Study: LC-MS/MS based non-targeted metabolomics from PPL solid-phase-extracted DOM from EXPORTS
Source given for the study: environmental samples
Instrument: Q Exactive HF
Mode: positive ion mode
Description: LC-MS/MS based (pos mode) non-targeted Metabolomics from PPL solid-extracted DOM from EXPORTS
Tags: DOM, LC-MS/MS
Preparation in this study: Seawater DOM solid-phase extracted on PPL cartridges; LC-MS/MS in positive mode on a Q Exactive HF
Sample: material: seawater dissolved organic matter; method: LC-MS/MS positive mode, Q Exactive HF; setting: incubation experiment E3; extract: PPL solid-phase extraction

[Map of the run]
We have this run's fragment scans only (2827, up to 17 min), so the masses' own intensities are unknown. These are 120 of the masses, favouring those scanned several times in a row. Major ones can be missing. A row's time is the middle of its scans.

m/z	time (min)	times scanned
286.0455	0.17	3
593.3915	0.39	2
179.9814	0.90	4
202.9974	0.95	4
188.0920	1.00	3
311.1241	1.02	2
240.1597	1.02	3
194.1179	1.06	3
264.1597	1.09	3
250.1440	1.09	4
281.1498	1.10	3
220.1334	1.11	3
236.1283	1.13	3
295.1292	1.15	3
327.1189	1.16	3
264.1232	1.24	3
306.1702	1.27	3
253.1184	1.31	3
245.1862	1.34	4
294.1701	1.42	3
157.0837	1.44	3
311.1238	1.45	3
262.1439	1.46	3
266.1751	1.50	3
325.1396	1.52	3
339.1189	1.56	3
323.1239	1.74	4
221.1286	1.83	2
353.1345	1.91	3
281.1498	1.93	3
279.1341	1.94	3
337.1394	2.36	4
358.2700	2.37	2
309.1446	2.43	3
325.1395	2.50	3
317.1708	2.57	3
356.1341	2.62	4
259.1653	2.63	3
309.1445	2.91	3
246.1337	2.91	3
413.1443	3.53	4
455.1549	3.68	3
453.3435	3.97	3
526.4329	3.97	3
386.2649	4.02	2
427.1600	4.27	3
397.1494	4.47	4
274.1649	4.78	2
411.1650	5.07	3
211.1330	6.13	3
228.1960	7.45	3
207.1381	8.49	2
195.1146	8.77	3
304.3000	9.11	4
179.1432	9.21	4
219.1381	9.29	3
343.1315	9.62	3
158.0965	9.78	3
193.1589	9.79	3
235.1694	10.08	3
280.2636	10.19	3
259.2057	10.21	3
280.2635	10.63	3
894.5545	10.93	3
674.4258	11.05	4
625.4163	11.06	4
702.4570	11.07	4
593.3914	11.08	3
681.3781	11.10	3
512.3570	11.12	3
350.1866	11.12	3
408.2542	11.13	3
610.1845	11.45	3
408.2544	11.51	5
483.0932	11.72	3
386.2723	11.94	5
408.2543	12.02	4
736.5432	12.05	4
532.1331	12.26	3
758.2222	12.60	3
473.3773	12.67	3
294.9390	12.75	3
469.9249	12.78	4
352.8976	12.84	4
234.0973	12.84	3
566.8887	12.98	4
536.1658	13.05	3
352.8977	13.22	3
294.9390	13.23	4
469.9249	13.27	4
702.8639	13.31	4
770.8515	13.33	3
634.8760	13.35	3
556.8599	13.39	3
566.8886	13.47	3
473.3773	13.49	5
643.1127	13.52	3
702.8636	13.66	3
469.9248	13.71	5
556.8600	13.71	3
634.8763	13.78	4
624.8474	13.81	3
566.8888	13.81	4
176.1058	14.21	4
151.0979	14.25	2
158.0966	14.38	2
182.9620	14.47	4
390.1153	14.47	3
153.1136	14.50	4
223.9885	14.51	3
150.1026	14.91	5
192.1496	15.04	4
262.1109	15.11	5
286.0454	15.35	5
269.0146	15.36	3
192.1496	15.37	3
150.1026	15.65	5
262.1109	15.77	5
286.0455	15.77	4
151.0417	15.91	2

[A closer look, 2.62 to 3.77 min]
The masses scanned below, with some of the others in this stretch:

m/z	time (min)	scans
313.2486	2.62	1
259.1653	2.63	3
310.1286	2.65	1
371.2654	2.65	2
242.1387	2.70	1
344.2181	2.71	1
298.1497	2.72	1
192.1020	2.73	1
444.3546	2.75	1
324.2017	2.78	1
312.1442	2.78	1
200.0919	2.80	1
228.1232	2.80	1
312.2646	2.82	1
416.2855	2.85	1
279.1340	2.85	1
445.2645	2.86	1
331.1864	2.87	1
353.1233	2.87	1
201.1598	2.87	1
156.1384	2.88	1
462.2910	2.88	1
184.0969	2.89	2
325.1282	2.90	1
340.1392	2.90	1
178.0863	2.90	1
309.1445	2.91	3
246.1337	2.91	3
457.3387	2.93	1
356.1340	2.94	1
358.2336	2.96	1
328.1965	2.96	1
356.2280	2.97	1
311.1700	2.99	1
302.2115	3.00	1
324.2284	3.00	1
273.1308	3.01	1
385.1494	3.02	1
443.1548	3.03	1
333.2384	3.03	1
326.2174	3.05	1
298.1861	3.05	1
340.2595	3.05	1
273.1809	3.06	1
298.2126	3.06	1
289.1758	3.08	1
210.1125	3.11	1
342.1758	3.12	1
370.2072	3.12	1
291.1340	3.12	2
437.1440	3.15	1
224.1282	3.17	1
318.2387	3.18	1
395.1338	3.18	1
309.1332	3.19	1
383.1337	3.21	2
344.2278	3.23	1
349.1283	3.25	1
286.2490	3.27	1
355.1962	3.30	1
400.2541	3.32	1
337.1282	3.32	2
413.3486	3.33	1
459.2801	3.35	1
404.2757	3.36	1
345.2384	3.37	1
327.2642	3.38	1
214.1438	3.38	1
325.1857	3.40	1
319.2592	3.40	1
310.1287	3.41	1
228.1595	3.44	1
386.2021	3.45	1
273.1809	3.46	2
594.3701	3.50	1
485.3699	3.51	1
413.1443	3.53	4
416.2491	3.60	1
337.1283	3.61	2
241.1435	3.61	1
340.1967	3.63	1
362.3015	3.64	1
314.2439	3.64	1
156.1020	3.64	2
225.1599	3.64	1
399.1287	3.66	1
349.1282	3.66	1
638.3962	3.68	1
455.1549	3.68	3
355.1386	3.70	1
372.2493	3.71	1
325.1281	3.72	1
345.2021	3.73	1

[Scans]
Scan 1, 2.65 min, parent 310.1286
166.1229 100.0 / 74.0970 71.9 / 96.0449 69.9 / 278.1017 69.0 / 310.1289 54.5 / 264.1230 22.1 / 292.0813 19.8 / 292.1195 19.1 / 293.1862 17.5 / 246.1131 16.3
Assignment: Ion C15H20NO6+, likely [M+H]+ of C15H19NO6; structure open.
Peaks:
74.0970: C4H12N+
96.0449: C5H6NO+
166.1229: C10H16NO+
246.1131: C14H16NO3+ (CH2O2 + H2O lost)
264.1230: C14H18NO4+ (CH2O2 lost)
292.1195: C15H18NO5+ (H2O lost)
310.1289: C15H20NO6+ precursor

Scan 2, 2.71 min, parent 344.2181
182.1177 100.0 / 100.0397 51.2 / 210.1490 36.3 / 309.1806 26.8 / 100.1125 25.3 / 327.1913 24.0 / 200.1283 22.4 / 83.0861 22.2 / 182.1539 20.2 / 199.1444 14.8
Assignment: Ion C16H30N3O5+, likely [M+H]+ of C16H29N3O5; structure open.
Peaks:
83.0861: C6H11+
100.0397: C4H6NO2+
100.1125: C6H14N+
182.1177: C10H16NO2+
182.1539: C11H20NO+
199.1444: C10H19N2O2+
200.1283: C10H18NO3+
210.1490: C12H20NO2+

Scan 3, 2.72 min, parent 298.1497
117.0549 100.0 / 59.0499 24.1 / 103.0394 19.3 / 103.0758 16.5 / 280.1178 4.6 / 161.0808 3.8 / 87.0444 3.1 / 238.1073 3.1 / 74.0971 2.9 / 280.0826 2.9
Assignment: [M+NH4]+ of C11H20O8; best candidate, uncertain: COC(=O)COCCOCCOCCOCC(=O)O. Likely class: Carboxylic acids and derivatives.
Peaks:
59.0499: C3H7O+
103.0394: C4H7O3+
103.0758: C5H11O2+
117.0549: C5H9O3+
Chance of each structure for C11H20O8 [M+NH4]+:
COC(=O)COCCOCCOCCOCC(=O)O: 0.53
something else: 0.47

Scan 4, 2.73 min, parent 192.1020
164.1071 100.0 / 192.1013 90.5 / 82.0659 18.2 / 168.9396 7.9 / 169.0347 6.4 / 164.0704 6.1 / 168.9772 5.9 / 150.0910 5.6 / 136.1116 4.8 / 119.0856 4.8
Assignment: Ion formula C11H14NO2+; adduct and structure open.
Peaks:
82.0659: C5H8N+
119.0856: C9H11+ (C2H3NO2 lost)
136.1116: C9H14N+ (C2O2 lost)
150.0910: C9H12NO+ (C2H2O lost)
164.0704: C9H10NO2+ (C2H4 lost)
164.1071: C10H14NO+ (CO lost)
192.1013: C11H14NO2+ precursor

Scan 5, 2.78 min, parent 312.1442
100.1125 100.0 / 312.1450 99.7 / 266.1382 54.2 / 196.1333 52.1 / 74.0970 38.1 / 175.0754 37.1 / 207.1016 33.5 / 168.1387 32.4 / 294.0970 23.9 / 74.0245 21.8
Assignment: Ion C15H22NO6+, likely [M+H]+ of C15H21NO6; structure open.
Peaks:
74.0245: C2H4NO2+
74.0970: C4H12N+
100.1125: C6H14N+
168.1387: C10H18NO+
175.0754: C11H11O2+
196.1333: C11H18NO2+
207.1016: C12H15O3+
312.1450: C15H22NO6+ precursor
Chance of each structure for C15H21NO6 [M+H]+:
Domoic acid, CC(=CC=CC(C)C(=O)O)C1CNC(C(=O)O)C1CC(=O)O: 0.24
O=C(O)CC(C(=O)O)N(C(=O)C1CCCCC1)C(=O)C1CC1 (in silico): 0.08
something else: 0.68

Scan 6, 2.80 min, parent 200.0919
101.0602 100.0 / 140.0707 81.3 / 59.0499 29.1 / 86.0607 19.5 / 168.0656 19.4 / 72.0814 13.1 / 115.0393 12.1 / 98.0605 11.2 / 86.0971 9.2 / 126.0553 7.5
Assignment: Ion formula C9H14NO4+; adduct and structure open. May be an in-source fragment.
Peaks:
59.0499: C3H7O+
72.0814: C4H10N+
86.0607: C4H8NO+
86.0971: C5H12N+
98.0605: C5H8NO+
101.0602: C5H9O2+ (C4H5NO2 lost)
115.0393: C5H7O3+ (C4H7NO lost)
126.0553: C6H8NO2+ (C3H6O2 lost)
140.0707: C7H10NO2+ (C2H4O2 lost)
168.0656: C8H10NO3+ (CH4O lost)

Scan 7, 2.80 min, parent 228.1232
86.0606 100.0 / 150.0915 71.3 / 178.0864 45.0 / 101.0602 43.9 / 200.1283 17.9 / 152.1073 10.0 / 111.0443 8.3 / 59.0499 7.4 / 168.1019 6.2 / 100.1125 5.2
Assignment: Ion formula C11H18NO4+; adduct and structure open.
Peaks:
59.0499: C3H7O+
86.0606: C4H8NO+
100.1125: C6H14N+
101.0602: C5H9O2+
111.0443: C6H7O2+
150.0915: C9H12NO+ (C2H6O3 lost)
152.1073: C9H14NO+ (C2H4O3 lost)
168.1019: C9H14NO2+ (C2H4O2 lost)
178.0864: C10H12NO2+
200.1283: C10H18NO3+ (CO lost)

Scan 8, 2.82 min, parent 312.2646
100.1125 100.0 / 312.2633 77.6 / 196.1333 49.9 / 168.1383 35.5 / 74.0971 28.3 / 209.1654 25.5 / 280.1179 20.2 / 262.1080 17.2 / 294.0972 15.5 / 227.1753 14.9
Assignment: Low-mass fragments fit 100.1125 C6H14N+, 74.0971 C4H12N+.

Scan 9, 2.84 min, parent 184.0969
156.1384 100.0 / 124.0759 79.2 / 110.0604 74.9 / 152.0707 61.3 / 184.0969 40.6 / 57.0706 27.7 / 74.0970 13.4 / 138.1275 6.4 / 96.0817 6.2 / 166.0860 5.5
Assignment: Ion formula C9H14NO3+; adduct and structure open.
Peaks:
57.0706: C4H9+
96.0817: C6H10N+ (C3H4O3 lost)
110.0604: C6H8NO+ (C3H6O2 lost)
124.0759: C7H10NO+ (C2H4O2 lost)
152.0707: C8H10NO2+ (CH4O lost)
166.0860: C9H12NO2+ (H2O lost)
184.0969: C9H14NO3+ precursor

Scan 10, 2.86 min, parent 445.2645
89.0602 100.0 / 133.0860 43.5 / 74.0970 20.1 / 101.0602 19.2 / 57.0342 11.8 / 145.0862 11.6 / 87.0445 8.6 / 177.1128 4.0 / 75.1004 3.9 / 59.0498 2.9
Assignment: Ion C19H41O11+, likely [M+H]+ of C19H40O11; structure open. Likely class: Glycerolipids.
Peaks:
57.0342: C3H5O+
87.0445: C4H7O2+
89.0602: C4H9O2+
101.0602: C5H9O2+
133.0860: C6H13O3+
145.0862: C7H13O3+

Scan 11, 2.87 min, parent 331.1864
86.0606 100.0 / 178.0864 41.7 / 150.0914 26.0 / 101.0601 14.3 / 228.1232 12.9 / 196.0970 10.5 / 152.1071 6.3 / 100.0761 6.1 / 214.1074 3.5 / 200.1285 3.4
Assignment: Ion C15H27N2O6+, likely [M+H]+ of C15H26N2O6; structure open. Likely class: Carboxylic acids and derivatives.
Peaks:
86.0606: C4H8NO+
100.0761: C5H10NO+
101.0601: C5H9O2+
150.0914: C9H12NO+
152.1071: C9H14NO+
178.0864: C10H12NO2+
196.0970: C10H14NO3+
228.1232: C11H18NO4+
Chance of each structure for C15H26N2O6 [M+H]+:
O=C(O)CCCNC(=O)CCCCCC(=O)NCCCC(=O)O: 0.10
something else: 0.90

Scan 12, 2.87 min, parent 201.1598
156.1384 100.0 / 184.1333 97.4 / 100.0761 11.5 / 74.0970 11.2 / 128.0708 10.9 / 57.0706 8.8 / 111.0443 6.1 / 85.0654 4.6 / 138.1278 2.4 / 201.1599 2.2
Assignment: Ion formula C10H21N2O2+; adduct and structure open.
Peaks:
57.0706: C4H9+
74.0970: C4H12N+
85.0654: C5H9O+
100.0761: C5H10NO+
128.0708: C6H10NO2+ (C4H11N lost)
156.1384: C9H18NO+ (CH3NO lost)
184.1333: C10H18NO2+ (NH3 lost)
201.1599: C10H21N2O2+ precursor

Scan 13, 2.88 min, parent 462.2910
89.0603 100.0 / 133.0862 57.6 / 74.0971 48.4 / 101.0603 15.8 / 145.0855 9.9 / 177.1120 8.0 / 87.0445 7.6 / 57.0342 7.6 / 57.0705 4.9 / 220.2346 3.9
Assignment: Comes out with scan 10, and the two masses fit one molecule, C19H40O11, as [M+H]+ there and [M+NH4]+ here. That would make the ion C19H44NO11+.
Peaks:
57.0342: C3H5O+
57.0705: C4H9+
87.0445: C4H7O2+
89.0603: C4H9O2+
101.0603: C5H9O2+
133.0862: C6H13O3+
145.0855: C7H13O3+
177.1120: C8H17O4+

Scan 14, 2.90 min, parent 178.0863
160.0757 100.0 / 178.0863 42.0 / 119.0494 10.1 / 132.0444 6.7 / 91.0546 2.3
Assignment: Ion formula C10H12NO2+; adduct and structure open.
Peaks:
119.0494: C8H7O+ (C2H5NO lost)
132.0444: C8H6NO+ (C2H6O lost)
160.0757: C10H10NO+ (H2O lost)
178.0863: C10H12NO2+ precursor

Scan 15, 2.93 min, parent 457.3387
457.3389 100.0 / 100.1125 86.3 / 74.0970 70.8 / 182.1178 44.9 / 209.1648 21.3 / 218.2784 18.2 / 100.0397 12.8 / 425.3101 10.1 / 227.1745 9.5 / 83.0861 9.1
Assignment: Ion C23H45N4O5+, likely [M+H]+ of C23H44N4O5; structure open. Likely class: Carboxylic acids and derivatives.
Peaks:
74.0970: C4H12N+
83.0861: C6H11+
100.0397: C4H6NO2+
100.1125: C6H14N+
182.1178: C10H16NO2+
209.1648: C12H21N2O+
457.3389: C23H45N4O5+ precursor
Chance of each structure for C23H44N4O5 [M+H]+:
COC(=O)CCC(=O)NCCCCCCNC(=O)CCCCC(=O)NCCCCCCN (in silico): 0.16
something else: 0.84

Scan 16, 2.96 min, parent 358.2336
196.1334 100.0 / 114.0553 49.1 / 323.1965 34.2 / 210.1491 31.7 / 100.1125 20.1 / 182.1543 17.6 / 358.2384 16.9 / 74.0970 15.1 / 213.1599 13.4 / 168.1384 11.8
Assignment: Ion C17H32N3O5+, likely [M+H]+ of C17H31N3O5; structure open.
Peaks:
74.0970: C4H12N+
100.1125: C6H14N+
114.0553: C5H8NO2+
168.1384: C10H18NO+
182.1543: C11H20NO+
196.1334: C11H18NO2+
210.1491: C12H20NO2+
213.1599: C11H21N2O2+
323.1965: C17H27N2O4+ (H2O + NH3 lost)
358.2384: C17H32N3O5+ precursor

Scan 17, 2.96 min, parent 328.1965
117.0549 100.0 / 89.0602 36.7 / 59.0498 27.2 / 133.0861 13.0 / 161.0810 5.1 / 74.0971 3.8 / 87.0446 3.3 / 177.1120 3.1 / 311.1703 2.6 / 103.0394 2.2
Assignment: Ion C13H30NO8+, likely [M+NH4]+ of C13H26O8; structure open. Likely class: Carboxylic acids and derivatives.
Peaks:
59.0498: C3H7O+
89.0602: C4H9O2+
117.0549: C5H9O3+
133.0861: C6H13O3+
161.0810: C7H13O4+
Chance of each structure for C13H26O8 [M+NH4]+:
COC(=O)COCCOCCOCCOCCOCCO: 0.23
something else: 0.77

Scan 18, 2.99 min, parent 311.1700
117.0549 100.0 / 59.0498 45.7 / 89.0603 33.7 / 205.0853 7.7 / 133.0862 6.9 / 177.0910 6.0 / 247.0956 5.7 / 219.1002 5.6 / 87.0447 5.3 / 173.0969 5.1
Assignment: Comes out with scan 17, and together they fit one molecule, C13H26O8, as [M+NH4]+ there and [M+H]+ here. The ion is then C13H27O8+.
Peaks:
59.0498: C3H7O+
87.0447: C4H7O2+
89.0603: C4H9O2+
117.0549: C5H9O3+
133.0862: C6H13O3+
177.0910: C11H13O2+
Chance of each structure for C13H26O8 [M+H]+:
COC(=O)COCCOCCOCCOCCOCCO: 0.15
something else: 0.85

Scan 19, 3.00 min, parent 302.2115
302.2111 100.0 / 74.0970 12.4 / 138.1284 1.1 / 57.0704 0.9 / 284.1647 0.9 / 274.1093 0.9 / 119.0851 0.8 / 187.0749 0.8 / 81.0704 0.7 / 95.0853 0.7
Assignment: Ion formula C19H28NO2+; adduct and structure open.
Peaks:
57.0704: C4H9+
74.0970: C4H12N+
81.0704: C6H9+
95.0853: C7H11+
119.0851: C9H11+
138.1284: C9H16N+
302.2111: C19H28NO2+ precursor

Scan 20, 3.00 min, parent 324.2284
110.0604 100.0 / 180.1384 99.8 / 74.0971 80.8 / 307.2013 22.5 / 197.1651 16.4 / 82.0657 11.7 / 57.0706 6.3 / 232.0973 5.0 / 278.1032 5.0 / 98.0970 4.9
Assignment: Ion formula C17H30N3O3+; adduct and structure open.
Peaks:
57.0706: C4H9+
74.0971: C4H12N+
82.0657: C5H8N+
98.0970: C6H12N+
110.0604: C6H8NO+
180.1384: C11H18NO+
197.1651: C11H21N2O+

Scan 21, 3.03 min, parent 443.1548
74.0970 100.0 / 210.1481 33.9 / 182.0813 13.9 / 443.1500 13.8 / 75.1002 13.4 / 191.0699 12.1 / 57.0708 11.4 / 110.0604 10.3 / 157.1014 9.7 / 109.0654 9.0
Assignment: Low-mass fragments fit 157.1014 C12H13+, 110.0604 C6H8NO+, 109.0654 C7H9O+, 74.0970 C4H12N+.

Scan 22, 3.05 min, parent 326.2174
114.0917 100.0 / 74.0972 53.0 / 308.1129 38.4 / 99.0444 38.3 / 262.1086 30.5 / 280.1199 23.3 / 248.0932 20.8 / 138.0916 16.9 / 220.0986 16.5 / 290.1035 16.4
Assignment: Low-mass fragments fit 114.0917 C6H12NO+, 99.0444 C5H7O2+.

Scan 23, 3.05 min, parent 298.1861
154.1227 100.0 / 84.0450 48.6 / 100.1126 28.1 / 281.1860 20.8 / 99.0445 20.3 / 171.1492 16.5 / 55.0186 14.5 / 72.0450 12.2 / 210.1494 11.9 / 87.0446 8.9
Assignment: Ion formula probably C12H28NO7+.
Peaks:
55.0186: C3H3O+
87.0446: C4H7O2+
99.0445: C5H7O2+
154.1227: C9H16NO+

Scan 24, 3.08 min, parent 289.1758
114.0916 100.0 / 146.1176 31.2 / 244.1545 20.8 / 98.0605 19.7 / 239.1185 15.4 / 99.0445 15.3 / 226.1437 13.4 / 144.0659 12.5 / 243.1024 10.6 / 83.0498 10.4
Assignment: Ion C13H25N2O5+, likely [M+H]+ of C13H24N2O5; structure open.
Peaks:
83.0498: C5H7O+
98.0605: C5H8NO+
99.0445: C5H7O2+
114.0916: C6H12NO+
144.0659: C6H10NO3+
146.1176: C7H16NO2+
226.1437: C12H20NO3+ (CH5NO2 lost)
244.1545: C12H22NO4+ (CH3NO lost)

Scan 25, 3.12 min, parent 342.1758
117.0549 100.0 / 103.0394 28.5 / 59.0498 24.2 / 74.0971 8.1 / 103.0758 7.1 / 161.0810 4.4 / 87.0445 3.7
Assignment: [M+NH4]+ of C13H24O9; best candidate, uncertain: COC(=O)COCCOCCOCCOCCOCC(=O)O. Likely class: Carboxylic acids and derivatives.
Peaks:
59.0498: C3H7O+
103.0394: C4H7O3+
103.0758: C5H11O2+
117.0549: C5H9O3+
161.0810: C7H13O4+
Chance of each structure for C13H24O9 [M+NH4]+:
COC(=O)COCCOCCOCCOCCOCC(=O)O: 0.59
something else: 0.41

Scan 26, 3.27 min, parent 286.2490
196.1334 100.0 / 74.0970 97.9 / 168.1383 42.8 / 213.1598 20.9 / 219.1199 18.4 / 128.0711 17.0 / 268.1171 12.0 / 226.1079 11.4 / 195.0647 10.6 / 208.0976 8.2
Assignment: Low-mass fragments fit 128.0711 C6H10NO2+, 74.0970 C4H12N+.

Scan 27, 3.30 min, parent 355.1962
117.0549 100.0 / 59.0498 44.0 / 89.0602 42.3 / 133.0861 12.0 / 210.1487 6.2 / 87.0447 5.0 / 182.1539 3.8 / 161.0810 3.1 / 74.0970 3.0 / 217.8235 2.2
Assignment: [M+H]+ of C15H30O9; best candidate, uncertain: COC(=O)COCCOCCOCCOCCOCCOCCO. Likely class: Carboxylic acids and derivatives.
Peaks:
59.0498: C3H7O+
87.0447: C4H7O2+
89.0602: C4H9O2+
117.0549: C5H9O3+
133.0861: C6H13O3+
Chance of each structure for C15H30O9 [M+H]+:
COC(=O)COCCOCCOCCOCCOCCOCCO: 0.60
something else: 0.40

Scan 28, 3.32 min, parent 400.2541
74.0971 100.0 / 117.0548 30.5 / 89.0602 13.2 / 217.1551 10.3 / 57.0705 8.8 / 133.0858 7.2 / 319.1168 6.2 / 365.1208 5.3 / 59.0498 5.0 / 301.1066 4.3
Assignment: Tentative formulas, best first: C17H38NO9+ 0.57. Assuming C17H38NO9+: assigned product ions: 133.0858 C6H13O3+, 117.0548 C5H9O3+, 89.0602 C4H9O2+, 59.0498 C3H7O+, 57.0705 C4H9+.

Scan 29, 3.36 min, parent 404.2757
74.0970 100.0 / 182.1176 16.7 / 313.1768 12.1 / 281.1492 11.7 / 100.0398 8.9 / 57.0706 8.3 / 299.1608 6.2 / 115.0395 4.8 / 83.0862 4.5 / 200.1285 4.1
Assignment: Low-mass fragments fit 100.0398 C4H6NO2+, 74.0970 C4H12N+. Tentative formulas, best first: C19H38N3O6+ 0.20.

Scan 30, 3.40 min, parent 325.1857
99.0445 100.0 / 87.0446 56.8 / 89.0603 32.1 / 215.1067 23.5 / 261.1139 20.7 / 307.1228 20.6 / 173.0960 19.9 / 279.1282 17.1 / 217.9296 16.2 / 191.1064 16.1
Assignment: Ion C14H29O8+, likely [M+H]+ of C14H28O8; structure open.
Peaks:
87.0446: C4H7O2+
89.0603: C4H9O2+
99.0445: C5H7O2+
173.0960: C12H13O+
191.1064: C12H15O2+
Chance of each structure for C14H28O8 [M+H]+:
COC(=O)CCOCCOCCOCCOCCOCCO: 0.09
formylmethyl hexaethylene glycol, O=CCOCCOCCOCCOCCOCCOCCO: 0.07
something else: 0.84

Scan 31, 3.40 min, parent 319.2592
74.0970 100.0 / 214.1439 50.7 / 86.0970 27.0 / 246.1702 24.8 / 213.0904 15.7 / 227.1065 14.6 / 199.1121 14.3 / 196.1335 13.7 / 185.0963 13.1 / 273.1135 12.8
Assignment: Ion formula probably C16H35N2O4+.
Peaks:
74.0970: C4H12N+
86.0970: C5H12N+
246.1702: C12H24NO4+ (C4H11N lost)

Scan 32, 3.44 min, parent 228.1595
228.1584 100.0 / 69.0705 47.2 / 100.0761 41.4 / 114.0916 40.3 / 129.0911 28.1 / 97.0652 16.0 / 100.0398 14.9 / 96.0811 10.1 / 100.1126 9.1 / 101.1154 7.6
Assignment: Tentative formulas, best first: C12H22NO3+ 0.84. If right, neutral C12H21NO3, [M+H]+. Assuming C12H22NO3+: assigned ions: 129.0911 C7H13O2+, 114.0916 C6H12NO+, 100.1126 C6H14N+, 100.0761 C5H10NO+, 100.0398 C4H6NO2+, 97.0652 C6H9O+, 96.0811 C6H10N+, 69.0705 C5H9+.

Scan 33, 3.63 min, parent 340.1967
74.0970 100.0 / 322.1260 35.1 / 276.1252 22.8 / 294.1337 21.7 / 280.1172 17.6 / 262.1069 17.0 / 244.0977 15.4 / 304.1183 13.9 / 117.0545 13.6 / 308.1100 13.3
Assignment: Ion formula probably C14H30NO8+. The call may need more than this one scan.

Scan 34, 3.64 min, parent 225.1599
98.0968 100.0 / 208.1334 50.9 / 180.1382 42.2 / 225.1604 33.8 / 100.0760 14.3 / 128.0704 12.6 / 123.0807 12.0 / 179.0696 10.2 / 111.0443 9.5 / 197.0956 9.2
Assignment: [M+H]+ of C12H20N2O2; best candidate, uncertain: N',N'-bis(prop-2-enyl)hexanediamide, C=CCN(CC=C)C(=O)CCCCC(N)=O.
Peaks:
98.0968: C6H12N+
100.0760: C5H10NO+
111.0443: C6H7O2+
123.0807: C8H11O+
128.0704: C6H10NO2+ (C6H11N lost)
180.1382: C11H18NO+ (CH3NO lost)
208.1334: C12H18NO2+ (NH3 lost)
225.1604: C12H21N2O2+ precursor
Chance of each structure for C12H20N2O2 [M+H]+:
N',N'-bis(prop-2-enyl)hexanediamide, C=CCN(CC=C)C(=O)CCCCC(N)=O: 0.55
6-(7-azabicyclo[4.1.0]heptan-7-yl)-6-oxohexanamide, NC(=O)CCCCC(=O)N1C2CCCCC21: 0.04
something else: 0.41

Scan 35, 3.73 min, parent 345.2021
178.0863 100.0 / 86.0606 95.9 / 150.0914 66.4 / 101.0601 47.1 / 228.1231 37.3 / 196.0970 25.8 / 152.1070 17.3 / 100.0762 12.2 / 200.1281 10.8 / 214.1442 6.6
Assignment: Ion C16H29N2O6+, likely [M+H]+ of C16H28N2O6; structure open.
Peaks:
86.0606: C4H8NO+
100.0762: C5H10NO+
101.0601: C5H9O2+
150.0914: C9H12NO+
152.1070: C9H14NO+
178.0863: C10H12NO2+
196.0970: C10H14NO3+
200.1281: C10H18NO3+
214.1442: C11H20NO3+
228.1231: C11H18NO4+
Chance of each structure for C16H28N2O6 [M+H]+:
O=C(O)CCCNC(=O)CCCCCCC(=O)NCCCC(=O)O: 0.24
COC(=O)CCCNC(=O)CCCCC(=O)NCCCC(=O)OC (in silico): 0.05
CC(C)C(NC(=O)CCCCC(=O)NC(C(=O)O)C(C)C)C(=O)O: 0.03
something else: 0.68

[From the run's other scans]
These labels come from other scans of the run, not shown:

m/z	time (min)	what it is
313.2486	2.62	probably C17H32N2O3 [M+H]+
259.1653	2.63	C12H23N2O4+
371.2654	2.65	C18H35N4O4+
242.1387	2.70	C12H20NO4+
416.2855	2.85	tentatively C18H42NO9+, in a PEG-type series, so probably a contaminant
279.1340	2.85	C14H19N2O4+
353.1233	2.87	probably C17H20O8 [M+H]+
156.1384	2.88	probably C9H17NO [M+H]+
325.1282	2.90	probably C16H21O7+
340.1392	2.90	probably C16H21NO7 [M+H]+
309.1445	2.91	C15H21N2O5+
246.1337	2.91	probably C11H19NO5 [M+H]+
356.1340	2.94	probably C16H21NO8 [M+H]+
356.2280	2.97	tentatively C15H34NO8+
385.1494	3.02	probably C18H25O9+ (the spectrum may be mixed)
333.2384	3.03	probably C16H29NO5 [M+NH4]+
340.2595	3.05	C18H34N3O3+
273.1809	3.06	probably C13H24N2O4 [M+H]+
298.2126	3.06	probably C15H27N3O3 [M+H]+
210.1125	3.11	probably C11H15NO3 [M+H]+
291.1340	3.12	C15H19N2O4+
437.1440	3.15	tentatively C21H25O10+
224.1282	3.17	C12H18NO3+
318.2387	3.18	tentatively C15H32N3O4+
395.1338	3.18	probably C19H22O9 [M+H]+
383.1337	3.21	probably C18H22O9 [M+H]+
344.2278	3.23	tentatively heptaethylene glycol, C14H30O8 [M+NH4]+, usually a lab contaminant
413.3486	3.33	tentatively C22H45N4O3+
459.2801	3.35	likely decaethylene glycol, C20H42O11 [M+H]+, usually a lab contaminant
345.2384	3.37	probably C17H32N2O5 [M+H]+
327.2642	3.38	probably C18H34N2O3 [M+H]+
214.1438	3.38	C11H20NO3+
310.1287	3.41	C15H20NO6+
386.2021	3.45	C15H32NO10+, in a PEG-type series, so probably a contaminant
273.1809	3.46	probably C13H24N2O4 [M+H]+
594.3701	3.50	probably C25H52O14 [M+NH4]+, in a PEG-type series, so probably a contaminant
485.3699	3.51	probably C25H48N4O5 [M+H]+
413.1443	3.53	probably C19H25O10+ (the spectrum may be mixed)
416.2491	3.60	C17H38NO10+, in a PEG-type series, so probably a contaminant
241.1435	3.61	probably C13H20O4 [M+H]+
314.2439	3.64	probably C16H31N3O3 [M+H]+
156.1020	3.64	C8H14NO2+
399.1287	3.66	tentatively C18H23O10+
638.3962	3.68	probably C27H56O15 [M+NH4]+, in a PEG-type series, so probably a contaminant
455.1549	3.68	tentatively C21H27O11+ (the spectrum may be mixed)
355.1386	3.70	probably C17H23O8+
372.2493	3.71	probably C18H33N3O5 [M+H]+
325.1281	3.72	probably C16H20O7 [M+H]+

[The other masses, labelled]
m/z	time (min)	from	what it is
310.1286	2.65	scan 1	probably C15H19NO6 [M+H]+
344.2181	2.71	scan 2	probably C16H29N3O5 [M+H]+
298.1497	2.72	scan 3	tentatively COC(=O)COCCOCCOCCOCC(=O)O, C11H20O8 [M+NH4]+, usually a lab contaminant
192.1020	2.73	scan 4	C11H14NO2+
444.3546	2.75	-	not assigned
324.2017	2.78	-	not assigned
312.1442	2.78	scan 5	probably C15H21NO6 [M+H]+
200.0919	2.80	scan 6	C9H14NO4+
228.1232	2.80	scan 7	C11H18NO4+
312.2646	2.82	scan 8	not assigned
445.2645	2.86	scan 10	probably C19H40O11 [M+H]+, in a PEG-type series, so probably a contaminant
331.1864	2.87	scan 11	probably C15H26N2O6 [M+H]+
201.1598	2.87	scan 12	C10H21N2O2+
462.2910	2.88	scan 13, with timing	probably [M+NH4]+ of the molecule that gives 445.2645 (C19H40O11), in a PEG-type series, so probably a contaminant
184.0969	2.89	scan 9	C9H14NO3+
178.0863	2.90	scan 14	C10H12NO2+
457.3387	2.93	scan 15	probably C23H44N4O5 [M+H]+
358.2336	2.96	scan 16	probably C17H31N3O5 [M+H]+
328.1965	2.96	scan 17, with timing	probably [M+NH4]+ of the molecule that gives 311.1700 (C13H26O8), in a PEG-type series, so probably a contaminant
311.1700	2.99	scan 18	probably C13H26O8 [M+H]+, in a PEG-type series, so probably a contaminant
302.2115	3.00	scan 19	C19H28NO2+
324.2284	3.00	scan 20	C17H30N3O3+
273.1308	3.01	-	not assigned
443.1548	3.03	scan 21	not assigned
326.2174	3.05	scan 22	not assigned
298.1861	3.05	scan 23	tentatively C12H28NO7+
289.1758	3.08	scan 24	probably C13H24N2O5 [M+H]+
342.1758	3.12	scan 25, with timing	tentatively COC(=O)COCCOCCOCCOCCOCC(=O)O, C13H24O9 [M+NH4]+, usually a lab contaminant, though it may just be [M+2Na-H]+ of the molecule that gives 298.2126 (C15H27N3O3)
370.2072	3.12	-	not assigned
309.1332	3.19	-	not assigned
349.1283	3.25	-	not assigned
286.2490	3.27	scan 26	not assigned
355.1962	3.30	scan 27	tentatively COC(=O)COCCOCCOCCOCCOCCOCCO, C15H30O9 [M+H]+, usually a lab contaminant
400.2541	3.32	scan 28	not assigned
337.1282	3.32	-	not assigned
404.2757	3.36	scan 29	not assigned
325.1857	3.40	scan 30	probably C14H28O8 [M+H]+
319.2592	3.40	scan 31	tentatively C16H35N2O4+
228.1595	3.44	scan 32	not assigned
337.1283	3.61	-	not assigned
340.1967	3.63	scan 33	tentatively C14H30NO8+
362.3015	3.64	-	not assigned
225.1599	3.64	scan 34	tentatively N',N'-bis(prop-2-enyl)hexanediamide, C12H20N2O2 [M+H]+
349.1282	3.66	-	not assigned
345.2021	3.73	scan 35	probably C16H28N2O6 [M+H]+

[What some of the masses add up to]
- At 2.86 min, 2 masses probably come from one molecule, C19H40O11, in a PEG-type series, so probably a contaminant: 445.2645 [M+H]+ and 462.2910 [M+NH4]+.
- At 2.99 min, 2 masses probably come from one molecule, C13H26O8, in a PEG-type series, so probably a contaminant: 311.1700 [M+H]+ and 328.1965 [M+NH4]+.